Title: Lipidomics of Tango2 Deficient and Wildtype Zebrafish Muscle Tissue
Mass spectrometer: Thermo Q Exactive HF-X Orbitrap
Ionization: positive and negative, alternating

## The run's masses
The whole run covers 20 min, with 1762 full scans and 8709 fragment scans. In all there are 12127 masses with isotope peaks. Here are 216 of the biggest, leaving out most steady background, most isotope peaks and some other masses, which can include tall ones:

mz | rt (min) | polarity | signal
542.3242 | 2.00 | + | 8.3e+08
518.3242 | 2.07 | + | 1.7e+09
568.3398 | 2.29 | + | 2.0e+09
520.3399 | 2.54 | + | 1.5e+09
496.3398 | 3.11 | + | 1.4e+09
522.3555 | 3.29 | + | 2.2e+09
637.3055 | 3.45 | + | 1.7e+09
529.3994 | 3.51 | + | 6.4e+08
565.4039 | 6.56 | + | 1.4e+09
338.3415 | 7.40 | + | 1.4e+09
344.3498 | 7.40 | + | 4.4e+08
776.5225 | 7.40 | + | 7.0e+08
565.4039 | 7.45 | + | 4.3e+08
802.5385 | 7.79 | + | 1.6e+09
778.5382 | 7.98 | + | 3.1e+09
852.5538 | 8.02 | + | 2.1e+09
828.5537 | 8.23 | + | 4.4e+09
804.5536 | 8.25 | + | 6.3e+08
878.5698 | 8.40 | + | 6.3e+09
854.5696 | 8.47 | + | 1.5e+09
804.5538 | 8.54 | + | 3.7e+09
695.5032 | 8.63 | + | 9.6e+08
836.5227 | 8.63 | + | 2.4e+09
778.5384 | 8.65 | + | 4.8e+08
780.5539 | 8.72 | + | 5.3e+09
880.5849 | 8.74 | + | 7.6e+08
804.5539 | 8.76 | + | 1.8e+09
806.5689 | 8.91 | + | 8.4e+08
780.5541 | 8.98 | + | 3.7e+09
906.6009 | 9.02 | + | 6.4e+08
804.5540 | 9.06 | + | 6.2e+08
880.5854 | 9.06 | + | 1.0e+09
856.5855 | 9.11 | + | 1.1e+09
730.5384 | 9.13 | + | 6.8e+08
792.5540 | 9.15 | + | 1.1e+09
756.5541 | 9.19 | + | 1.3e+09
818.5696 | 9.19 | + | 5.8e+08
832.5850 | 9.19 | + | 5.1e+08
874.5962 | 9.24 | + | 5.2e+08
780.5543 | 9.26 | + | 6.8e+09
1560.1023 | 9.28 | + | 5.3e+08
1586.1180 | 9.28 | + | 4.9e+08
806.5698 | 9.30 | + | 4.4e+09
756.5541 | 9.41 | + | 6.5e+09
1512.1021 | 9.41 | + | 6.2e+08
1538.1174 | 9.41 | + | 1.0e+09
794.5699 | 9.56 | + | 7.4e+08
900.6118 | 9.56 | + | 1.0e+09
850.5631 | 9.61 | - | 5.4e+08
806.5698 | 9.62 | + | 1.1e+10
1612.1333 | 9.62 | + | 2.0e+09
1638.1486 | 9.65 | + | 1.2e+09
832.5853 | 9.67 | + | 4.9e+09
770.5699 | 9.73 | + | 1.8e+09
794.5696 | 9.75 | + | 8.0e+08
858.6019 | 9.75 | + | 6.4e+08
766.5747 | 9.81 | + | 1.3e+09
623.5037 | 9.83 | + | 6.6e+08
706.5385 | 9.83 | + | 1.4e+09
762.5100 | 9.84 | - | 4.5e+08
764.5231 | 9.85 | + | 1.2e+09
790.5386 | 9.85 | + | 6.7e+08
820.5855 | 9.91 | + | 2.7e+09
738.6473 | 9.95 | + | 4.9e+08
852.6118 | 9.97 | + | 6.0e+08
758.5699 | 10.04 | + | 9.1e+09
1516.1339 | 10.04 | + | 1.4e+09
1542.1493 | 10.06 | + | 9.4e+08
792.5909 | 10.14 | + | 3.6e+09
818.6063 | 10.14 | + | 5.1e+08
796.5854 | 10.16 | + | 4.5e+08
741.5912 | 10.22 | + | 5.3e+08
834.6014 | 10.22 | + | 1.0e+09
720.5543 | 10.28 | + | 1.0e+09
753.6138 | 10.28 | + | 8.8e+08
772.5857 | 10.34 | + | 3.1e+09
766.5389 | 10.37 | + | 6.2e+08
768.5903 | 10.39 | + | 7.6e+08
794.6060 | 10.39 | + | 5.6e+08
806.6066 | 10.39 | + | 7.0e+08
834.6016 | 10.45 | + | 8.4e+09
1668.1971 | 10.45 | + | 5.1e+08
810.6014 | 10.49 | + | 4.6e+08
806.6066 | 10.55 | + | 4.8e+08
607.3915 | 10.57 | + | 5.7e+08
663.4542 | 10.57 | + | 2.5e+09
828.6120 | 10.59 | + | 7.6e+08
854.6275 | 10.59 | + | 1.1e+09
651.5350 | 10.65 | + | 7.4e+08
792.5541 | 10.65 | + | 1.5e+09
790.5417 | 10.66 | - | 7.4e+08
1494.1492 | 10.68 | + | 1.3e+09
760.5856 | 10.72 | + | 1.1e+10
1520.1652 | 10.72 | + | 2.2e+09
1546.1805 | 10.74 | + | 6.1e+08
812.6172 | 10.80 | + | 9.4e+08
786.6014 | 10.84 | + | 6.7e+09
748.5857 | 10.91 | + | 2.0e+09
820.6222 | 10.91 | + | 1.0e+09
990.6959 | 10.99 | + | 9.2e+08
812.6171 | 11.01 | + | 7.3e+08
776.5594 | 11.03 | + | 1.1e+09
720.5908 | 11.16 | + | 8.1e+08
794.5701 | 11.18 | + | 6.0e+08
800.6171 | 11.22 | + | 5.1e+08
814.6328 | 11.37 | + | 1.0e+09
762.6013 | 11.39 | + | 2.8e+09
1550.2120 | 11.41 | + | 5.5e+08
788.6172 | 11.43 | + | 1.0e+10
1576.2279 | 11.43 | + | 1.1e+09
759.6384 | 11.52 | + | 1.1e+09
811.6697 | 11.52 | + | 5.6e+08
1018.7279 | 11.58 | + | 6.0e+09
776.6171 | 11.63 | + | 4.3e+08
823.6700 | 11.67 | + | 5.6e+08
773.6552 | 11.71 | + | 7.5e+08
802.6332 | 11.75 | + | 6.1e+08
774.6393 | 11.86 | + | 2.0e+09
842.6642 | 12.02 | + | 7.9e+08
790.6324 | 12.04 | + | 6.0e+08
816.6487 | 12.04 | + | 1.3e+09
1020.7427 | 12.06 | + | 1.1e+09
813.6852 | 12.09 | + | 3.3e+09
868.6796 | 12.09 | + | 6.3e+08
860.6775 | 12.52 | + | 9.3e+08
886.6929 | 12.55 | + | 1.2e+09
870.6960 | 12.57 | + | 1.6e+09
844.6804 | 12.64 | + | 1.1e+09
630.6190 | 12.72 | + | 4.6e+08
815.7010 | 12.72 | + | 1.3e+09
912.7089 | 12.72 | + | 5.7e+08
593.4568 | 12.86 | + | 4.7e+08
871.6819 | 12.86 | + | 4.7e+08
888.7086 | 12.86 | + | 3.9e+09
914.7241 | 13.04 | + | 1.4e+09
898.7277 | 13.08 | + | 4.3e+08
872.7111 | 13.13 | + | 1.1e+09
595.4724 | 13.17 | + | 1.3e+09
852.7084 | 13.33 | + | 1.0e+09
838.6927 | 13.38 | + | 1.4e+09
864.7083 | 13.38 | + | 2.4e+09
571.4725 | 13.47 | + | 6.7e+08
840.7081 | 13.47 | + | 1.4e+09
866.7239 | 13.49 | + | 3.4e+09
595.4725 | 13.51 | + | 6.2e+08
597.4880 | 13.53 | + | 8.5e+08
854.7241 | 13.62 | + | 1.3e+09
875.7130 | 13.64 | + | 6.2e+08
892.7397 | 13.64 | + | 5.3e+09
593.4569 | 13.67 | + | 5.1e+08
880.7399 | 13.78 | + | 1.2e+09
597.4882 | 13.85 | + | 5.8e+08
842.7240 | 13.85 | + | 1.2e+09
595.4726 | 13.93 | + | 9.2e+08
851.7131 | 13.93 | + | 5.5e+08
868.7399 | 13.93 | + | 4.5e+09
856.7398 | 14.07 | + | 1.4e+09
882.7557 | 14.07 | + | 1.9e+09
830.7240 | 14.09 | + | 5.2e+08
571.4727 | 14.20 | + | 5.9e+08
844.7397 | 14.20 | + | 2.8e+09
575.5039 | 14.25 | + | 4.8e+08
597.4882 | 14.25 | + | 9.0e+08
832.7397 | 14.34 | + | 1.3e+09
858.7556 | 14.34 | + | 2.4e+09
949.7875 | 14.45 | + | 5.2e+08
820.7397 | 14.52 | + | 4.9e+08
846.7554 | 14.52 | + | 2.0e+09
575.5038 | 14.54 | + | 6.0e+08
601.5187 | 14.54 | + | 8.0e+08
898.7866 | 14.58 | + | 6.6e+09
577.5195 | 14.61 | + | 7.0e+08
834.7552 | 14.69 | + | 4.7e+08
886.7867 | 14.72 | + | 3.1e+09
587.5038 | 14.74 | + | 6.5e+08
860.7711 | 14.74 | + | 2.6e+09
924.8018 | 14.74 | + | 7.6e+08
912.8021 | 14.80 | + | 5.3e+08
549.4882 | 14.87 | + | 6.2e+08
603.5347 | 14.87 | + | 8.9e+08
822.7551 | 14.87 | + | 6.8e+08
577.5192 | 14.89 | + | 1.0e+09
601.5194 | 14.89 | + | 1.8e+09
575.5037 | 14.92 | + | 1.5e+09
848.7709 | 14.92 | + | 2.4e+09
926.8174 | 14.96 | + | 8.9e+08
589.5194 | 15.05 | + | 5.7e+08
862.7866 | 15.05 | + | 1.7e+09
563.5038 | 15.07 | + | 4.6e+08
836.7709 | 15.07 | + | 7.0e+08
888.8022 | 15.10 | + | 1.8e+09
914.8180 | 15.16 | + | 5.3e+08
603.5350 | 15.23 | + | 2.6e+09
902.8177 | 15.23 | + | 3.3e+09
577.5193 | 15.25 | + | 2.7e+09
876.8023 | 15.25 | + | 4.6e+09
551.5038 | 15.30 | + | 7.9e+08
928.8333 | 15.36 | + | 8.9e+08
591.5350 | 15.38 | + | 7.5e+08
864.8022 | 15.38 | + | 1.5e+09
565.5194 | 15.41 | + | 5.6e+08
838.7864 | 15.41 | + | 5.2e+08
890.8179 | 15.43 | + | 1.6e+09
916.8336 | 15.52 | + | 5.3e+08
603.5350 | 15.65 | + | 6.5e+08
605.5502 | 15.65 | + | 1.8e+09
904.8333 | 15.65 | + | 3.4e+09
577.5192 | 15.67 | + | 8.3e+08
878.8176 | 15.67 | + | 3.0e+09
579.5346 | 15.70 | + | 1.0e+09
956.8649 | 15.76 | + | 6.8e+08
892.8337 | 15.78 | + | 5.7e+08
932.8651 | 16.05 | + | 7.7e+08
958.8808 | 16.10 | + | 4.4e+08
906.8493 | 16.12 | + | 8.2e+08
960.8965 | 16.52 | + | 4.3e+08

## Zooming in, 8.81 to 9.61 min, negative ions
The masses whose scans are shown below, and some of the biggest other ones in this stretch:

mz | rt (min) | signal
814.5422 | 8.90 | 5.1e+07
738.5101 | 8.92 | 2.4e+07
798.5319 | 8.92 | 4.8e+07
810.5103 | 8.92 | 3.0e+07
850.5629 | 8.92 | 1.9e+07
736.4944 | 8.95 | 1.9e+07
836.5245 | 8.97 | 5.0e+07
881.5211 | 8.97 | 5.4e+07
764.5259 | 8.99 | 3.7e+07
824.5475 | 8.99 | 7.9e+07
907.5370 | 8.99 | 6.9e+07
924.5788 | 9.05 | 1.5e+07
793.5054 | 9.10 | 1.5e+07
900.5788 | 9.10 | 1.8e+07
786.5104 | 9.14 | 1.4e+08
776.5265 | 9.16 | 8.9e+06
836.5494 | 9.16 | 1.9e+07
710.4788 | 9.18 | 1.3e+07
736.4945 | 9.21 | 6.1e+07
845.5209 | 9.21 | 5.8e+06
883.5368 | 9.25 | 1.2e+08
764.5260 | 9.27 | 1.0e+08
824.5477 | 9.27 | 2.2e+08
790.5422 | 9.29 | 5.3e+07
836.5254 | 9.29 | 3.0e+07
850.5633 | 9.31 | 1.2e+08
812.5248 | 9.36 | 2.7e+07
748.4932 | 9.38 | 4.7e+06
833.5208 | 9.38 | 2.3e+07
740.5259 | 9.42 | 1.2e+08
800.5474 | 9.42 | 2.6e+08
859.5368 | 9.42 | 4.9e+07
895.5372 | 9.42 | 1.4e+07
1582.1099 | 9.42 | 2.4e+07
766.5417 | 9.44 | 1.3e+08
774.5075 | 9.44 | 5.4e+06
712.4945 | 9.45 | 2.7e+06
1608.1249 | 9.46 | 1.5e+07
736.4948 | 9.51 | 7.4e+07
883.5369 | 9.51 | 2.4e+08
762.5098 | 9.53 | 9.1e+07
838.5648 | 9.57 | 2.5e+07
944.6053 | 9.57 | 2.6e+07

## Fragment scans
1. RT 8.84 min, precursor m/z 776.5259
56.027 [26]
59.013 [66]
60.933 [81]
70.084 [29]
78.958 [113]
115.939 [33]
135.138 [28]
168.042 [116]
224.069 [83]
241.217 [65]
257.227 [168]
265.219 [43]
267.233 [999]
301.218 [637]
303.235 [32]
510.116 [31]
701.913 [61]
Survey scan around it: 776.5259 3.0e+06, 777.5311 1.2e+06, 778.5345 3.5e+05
C44H75NO8P-; most likely C44H76NO8P as [M-H]-. No structure assigned. (p = 0.96). Likely class: Glycerophospholipids.
Chance of each structure for C44H76NO8P [M-H]-: CCC=CCC=CCC=CCC=CCC=CCCCC(=O)OC(COC(=O)CCCCCCCC=CCCCCCCC)COP(=O)(O)OCCN(C)C (in silico), p=0.13; CCC=CCC=CCC=CCC=CCC=CCCCC(=O)OCC(COP(=O)(O)OCCN(C)C)OC(=O)CCCCCCCC=CCCCCCCC (in silico), p=0.03; not listed, p=0.84
Fragment ions: 257.227 C19H29-; 265.219 C17H29O2-; 267.233 C17H31O2-; 301.218 C20H29O2-

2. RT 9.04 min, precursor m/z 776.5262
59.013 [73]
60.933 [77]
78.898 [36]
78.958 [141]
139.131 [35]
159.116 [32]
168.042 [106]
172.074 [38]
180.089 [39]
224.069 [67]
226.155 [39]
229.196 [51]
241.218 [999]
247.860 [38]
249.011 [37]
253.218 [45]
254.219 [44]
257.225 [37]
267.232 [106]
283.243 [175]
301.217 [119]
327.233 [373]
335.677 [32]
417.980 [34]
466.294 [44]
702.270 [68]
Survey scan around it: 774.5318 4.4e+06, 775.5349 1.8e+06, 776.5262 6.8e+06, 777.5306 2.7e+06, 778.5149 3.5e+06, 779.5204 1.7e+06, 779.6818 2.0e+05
C44H75NO8P-; most likely C44H76NO8P as [M-H]-. No structure assigned. (p = 0.93). Likely class: Glycerophospholipids.
Chance of each structure for C44H76NO8P [M-H]-: CCC=CCC=CCC=CCC=CCC=CCC=CCCC(=O)OCC(COP(=O)(O)OCCN(C)C)OC(=O)CCCCCCCCCCCCCC, p=0.18; CCC=CCC=CCC=CCC=CCC=CCC=CCCC(=O)OC(COC(=O)CCCCCCCCCCCCCC)COP(=O)(O)OCCN(C)C, p=0.17; not listed, p=0.65
Fragment ions: 241.218 C15H29O2-; 253.218 C16H29O2-; 283.243 C21H31-; 327.233 C22H31O2-; 466.294 C22H45NO7P-

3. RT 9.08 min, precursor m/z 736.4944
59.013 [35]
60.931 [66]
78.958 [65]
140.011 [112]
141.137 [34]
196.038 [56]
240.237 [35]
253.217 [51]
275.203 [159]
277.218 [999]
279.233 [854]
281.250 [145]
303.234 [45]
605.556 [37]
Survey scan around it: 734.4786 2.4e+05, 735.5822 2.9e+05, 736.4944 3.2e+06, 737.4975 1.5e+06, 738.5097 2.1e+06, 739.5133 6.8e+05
[M-H]- of PE 18:2_18:3, C41H72NO8P (rule-based lipid annotation).
Fragment ions: 275.203 C18H27O2-; 277.218 C18H29O2-; 279.233 C18H31O2-; 281.250 C18H33O2-; 303.234 C20H31O2-

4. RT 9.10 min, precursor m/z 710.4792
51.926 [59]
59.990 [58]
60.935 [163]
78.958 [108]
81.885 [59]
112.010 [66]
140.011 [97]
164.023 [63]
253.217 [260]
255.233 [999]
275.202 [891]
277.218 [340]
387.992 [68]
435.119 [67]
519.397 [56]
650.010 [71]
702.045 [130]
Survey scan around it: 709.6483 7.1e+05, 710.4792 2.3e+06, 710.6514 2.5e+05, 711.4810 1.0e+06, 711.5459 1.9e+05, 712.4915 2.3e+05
C39H69NO8P-; most likely C39H70NO8P as [M-H]-. No structure assigned. This scan alone may not settle the call. (p = 0.93).
Fragment ions: 255.233 C16H31O2-; 275.202 C18H27O2-; 277.218 C18H29O2-

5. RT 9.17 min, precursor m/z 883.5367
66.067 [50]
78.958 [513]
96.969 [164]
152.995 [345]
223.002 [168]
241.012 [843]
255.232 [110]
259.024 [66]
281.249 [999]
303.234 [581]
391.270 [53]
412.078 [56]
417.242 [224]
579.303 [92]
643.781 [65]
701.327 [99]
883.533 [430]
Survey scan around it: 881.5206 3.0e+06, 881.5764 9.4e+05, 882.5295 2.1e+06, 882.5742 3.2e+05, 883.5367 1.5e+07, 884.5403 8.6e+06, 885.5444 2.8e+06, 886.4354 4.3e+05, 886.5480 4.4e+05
Lipid: PI 18:1_20:4 (C47H81O13P, [M-H]-).
Fragment ions: 223.002 C6H8O7P-; 241.012 C6H10O8P-; 259.024 C6H12O9P-; 281.249 C18H33O2-; 303.234 C20H31O2-; 391.270 C20H39O7-; 417.242 C21H38O6P-; 883.533 C47H80O13P- (precursor)

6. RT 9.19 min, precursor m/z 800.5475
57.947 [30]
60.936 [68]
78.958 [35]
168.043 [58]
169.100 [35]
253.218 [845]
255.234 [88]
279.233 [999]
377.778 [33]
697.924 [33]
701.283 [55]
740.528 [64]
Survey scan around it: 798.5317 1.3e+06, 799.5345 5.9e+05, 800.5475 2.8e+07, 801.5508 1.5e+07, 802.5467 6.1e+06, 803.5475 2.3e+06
phosphatidylcholine; PC 16:1_18:2; C42H78NO8P; [M+HCOO]-.
Fragment ions: 168.043 C4H11NO4P-; 253.218 C16H29O2-; 255.234 C16H31O2-; 279.233 C18H31O2-; 740.528 C41H75NO8P-

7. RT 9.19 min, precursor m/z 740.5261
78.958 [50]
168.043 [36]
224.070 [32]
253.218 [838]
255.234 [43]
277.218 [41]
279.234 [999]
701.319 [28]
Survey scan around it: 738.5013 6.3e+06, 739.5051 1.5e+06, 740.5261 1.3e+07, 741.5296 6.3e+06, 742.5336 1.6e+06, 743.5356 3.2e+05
C41H75NO8P-; most likely C41H76NO8P as [M-H]-. No structure assigned. (p = 0.95). Likely class: Glycerophospholipids.
Chance of each structure for C41H76NO8P [M-H]-: CCCCCC=CCC=CCCCCCCCC(=O)OCC(COP(=O)(O)OCCN(C)C)OC(=O)CCCCCCCC=CCCCCCC, p=0.13; CCCCCC=CCC=CCCCCCCCC(=O)OC(COC(=O)CCCCCCCC=CCCCCCC)COP(=O)(O)OCCN(C)C, p=0.05; not listed, p=0.82
Fragment ions: 253.218 C16H29O2-; 255.234 C16H31O2-; 277.218 C18H29O2-; 279.234 C18H31O2-

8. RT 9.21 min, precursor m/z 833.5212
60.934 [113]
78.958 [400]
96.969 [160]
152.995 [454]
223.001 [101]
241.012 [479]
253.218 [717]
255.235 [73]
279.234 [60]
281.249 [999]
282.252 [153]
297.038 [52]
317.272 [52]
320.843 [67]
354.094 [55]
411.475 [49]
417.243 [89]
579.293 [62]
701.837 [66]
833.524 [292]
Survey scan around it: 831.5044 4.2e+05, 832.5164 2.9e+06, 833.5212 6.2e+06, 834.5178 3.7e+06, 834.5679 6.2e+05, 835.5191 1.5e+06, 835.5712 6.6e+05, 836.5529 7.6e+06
Lipid: PI 16:1_18:1 (C43H79O13P, [M-H]-).
Fragment ions: 253.218 C16H29O2-; 279.234 C18H31O2-; 281.249 C18H33O2-; 317.272 C18H37O4-; 417.243 C21H38O6P-; 833.524 C43H78O13P- (precursor)

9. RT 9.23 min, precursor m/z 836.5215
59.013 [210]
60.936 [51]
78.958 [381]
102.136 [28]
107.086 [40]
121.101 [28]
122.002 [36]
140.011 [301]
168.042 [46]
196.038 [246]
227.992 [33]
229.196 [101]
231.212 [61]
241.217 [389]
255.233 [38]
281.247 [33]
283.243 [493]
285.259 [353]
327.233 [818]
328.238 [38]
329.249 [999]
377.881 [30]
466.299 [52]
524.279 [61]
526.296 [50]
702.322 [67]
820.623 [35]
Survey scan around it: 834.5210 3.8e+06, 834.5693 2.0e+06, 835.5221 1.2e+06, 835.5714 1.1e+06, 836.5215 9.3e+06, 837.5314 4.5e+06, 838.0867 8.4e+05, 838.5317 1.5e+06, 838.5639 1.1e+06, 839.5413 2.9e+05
Level 3: PE 22:5_22:6 | C49H76NO8P | [M-H]-.
Fragment ions: 196.038 C9H8O5-•; 231.212 C17H27-; 241.217 C15H29O2-; 283.243 C21H31-; 285.259 C21H33-; 329.249 C22H33O2-; 466.299 C29H40NO4-; 524.279 C27H43NO7P-; 526.296 C27H45NO7P-

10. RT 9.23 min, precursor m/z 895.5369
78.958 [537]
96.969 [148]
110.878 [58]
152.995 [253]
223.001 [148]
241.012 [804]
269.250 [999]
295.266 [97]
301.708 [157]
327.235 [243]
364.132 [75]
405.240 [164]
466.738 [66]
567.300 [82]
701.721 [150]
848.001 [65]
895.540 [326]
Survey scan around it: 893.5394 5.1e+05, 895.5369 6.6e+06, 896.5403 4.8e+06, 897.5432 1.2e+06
The fragments point to phosphatidylinositol: PI 17:0_22:6, C48H81O13P, [M-H]-. Double-bond positions are not determined.
Fragment ions: 152.995 C3H6O5P-; 223.001 C6H8O7P-; 269.250 C17H33O2-; 295.266 C19H35O2-; 327.235 C22H31O2-; 895.540 C48H80O13P- (precursor)

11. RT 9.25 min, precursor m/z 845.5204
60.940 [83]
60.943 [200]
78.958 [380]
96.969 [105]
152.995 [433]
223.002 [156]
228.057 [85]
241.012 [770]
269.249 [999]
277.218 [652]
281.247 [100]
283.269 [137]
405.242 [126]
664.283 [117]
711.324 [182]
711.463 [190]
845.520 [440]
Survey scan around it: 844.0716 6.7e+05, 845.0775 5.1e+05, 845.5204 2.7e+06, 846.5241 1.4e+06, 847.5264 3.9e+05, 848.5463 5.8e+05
Level 3: PI 17:0_18:3 | C44H79O13P | [M-H]-. Double-bond positions are not determined.
Fragment ions: 223.002 C6H8O7P-; 241.012 C6H10O8P-; 269.249 C17H33O2-; 277.218 C18H29O2-; 405.242 C20H38O6P-; 711.463 C39H68O9P-; 845.520 C44H78O13P- (precursor)

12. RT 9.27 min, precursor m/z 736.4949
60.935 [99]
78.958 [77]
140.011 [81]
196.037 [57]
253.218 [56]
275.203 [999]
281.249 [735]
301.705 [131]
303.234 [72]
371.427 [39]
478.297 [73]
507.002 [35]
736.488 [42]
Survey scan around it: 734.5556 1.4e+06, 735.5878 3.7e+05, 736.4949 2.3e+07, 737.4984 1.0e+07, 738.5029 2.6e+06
Fragments are those of a phosphatidylethanolamine. Mass fits PE 18:1_18:4, C41H72NO8P, as [M-H]-. Double-bond positions are not determined.
Fragment ions: 253.218 C16H29O2-; 275.203 C18H27O2-; 281.249 C18H33O2-; 303.234 C20H31O2-; 478.297 C23H45NO7P-; 736.488 C41H71NO8P- (precursor)

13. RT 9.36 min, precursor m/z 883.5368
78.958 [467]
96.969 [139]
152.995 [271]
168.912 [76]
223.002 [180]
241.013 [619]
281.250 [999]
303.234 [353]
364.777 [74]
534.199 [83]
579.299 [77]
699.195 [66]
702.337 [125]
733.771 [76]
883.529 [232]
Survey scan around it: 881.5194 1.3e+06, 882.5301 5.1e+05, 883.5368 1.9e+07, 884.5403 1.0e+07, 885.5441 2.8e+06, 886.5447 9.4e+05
Level 3: PI 18:1_20:4 | C47H81O13P | [M-H]-.
Fragment ions: 223.002 C6H8O7P-; 241.013 C6H10O8P-; 281.250 C18H33O2-; 303.234 C20H31O2-; 883.529 C47H80O13P- (precursor)

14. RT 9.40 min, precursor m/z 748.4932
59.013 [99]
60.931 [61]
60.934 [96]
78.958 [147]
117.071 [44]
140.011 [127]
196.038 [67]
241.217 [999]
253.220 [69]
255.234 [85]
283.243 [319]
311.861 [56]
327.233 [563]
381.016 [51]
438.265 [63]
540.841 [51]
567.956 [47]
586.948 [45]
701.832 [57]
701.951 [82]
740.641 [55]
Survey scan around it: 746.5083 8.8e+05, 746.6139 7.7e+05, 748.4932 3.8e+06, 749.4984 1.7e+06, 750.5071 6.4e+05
[M-H]- of PE 15:0_22:6, C42H72NO8P (rule-based lipid annotation).
Fragment ions: 117.071 C9H9-; 140.011 C6H4O4-•; 196.038 C5H11NO5P-; 241.217 C15H29O2-; 255.234 C16H31O2-; 327.233 C15H36O5P-

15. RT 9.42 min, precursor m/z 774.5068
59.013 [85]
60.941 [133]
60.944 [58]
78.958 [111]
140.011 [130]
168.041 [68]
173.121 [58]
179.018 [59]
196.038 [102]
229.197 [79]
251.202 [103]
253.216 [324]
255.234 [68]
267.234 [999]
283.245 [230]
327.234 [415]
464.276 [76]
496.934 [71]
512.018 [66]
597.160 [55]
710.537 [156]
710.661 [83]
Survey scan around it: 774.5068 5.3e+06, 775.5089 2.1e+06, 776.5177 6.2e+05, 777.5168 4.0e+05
Lipid: PE 17:1_22:6 (C44H74NO8P, [M-H]-). Chain lengths come from the fragments; sn-positions and double-bond positions are open.
Fragment ions: 140.011 C2H7NO4P-; 196.038 C5H11NO5P-; 229.197 C17H25-; 251.202 C16H27O2-; 255.234 C16H31O2-; 267.234 C17H31O2-; 283.245 C21H31-; 327.234 C22H31O2-

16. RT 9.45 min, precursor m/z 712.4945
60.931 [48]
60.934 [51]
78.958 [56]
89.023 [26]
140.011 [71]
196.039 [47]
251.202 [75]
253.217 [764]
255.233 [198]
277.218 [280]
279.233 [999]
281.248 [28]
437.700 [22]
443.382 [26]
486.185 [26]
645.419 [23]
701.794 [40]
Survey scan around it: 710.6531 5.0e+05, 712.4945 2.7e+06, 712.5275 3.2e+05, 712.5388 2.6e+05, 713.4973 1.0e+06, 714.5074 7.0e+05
Fragments are those of a phosphatidylethanolamine. Mass fits PE 16:1_18:2, C39H72NO8P, as [M-H]-. Chain lengths come from the fragments; sn-positions and double-bond positions are open.
Fragment ions: 196.039 C5H11NO5P-; 251.202 C16H27O2-; 253.217 C16H29O2-; 255.233 C16H31O2-; 277.218 C18H29O2-; 279.233 C18H31O2-

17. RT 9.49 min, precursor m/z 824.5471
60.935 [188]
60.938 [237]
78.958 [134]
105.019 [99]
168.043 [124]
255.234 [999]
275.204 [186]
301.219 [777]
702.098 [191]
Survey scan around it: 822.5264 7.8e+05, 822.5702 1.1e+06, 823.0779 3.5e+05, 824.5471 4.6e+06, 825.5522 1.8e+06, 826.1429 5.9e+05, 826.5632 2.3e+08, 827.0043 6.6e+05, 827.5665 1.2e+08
The ion is C45H79NO10P-. (p = 0.96). Likely class: Glycerophospholipids.
Fragment ions: 105.019 C3H5O4-; 168.043 C8H8O4-•; 255.234 C16H31O2-; 301.219 C20H29O2-

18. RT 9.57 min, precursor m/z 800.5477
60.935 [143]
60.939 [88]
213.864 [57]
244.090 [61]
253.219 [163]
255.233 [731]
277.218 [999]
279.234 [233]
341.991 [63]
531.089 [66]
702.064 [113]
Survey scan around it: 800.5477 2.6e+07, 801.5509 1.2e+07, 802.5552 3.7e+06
C43H79NO10P-; most likely C42H78NO8P as [M+HCOO]-. No structure assigned. (p = 0.95). Likely class: Glycerophospholipids.
Fragment ions: 253.219 C16H29O2-; 255.233 C16H31O2-; 277.218 C18H29O2-; 279.234 C18H31O2-

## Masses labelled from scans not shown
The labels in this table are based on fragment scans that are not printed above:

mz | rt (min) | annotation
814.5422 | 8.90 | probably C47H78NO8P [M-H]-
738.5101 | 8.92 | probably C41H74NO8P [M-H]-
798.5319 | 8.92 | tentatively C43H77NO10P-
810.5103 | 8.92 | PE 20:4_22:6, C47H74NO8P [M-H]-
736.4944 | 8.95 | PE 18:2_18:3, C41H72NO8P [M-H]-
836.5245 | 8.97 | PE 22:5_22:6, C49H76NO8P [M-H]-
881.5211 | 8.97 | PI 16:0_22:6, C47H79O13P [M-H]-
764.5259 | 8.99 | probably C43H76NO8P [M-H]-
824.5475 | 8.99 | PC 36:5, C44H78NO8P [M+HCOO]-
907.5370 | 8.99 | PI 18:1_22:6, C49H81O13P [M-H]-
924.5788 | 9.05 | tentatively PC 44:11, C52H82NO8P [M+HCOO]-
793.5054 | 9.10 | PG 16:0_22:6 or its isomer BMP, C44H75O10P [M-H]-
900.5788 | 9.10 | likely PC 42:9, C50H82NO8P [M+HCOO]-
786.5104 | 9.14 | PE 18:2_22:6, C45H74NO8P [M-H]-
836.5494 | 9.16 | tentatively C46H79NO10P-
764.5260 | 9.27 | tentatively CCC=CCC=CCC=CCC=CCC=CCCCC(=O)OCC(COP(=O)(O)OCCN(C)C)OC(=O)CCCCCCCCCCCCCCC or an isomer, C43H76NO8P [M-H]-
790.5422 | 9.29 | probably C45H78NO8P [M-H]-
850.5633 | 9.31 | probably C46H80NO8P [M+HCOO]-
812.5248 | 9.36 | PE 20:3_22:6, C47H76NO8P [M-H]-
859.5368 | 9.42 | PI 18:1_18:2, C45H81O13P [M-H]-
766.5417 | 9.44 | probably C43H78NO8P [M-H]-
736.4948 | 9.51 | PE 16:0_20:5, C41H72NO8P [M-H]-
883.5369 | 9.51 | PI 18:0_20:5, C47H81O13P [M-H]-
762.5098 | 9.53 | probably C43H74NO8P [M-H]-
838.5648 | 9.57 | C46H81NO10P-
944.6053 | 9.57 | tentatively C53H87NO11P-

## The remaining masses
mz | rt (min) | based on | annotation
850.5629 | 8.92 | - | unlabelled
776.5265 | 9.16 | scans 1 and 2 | probably C44H76NO8P [M-H]-
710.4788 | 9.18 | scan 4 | probably C39H70NO8P [M-H]-
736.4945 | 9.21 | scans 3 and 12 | PE 18:2_18:3, C41H72NO8P [M-H]-
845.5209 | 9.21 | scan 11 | PI 17:0_18:3, C44H79O13P [M-H]-
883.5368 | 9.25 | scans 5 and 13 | PI 18:1_20:4, C47H81O13P [M-H]-
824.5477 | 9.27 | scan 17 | C45H79NO10P-
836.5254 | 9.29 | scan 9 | PE 22:5_22:6, C49H76NO8P [M-H]-
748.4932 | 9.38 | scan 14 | PE 15:0_22:6, C42H72NO8P [M-H]-
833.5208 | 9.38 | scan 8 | PI 16:1_18:1, C43H79O13P [M-H]-
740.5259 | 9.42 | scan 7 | probably C41H76NO8P [M-H]-
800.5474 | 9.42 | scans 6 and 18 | PC 16:1_18:2, C42H78NO8P [M+HCOO]-
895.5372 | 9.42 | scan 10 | PI 17:0_22:6, C48H81O13P [M-H]-
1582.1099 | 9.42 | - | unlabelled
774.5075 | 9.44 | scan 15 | PE 17:1_22:6, C44H74NO8P [M-H]-
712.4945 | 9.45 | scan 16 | PE 16:1_18:2, C39H72NO8P [M-H]-
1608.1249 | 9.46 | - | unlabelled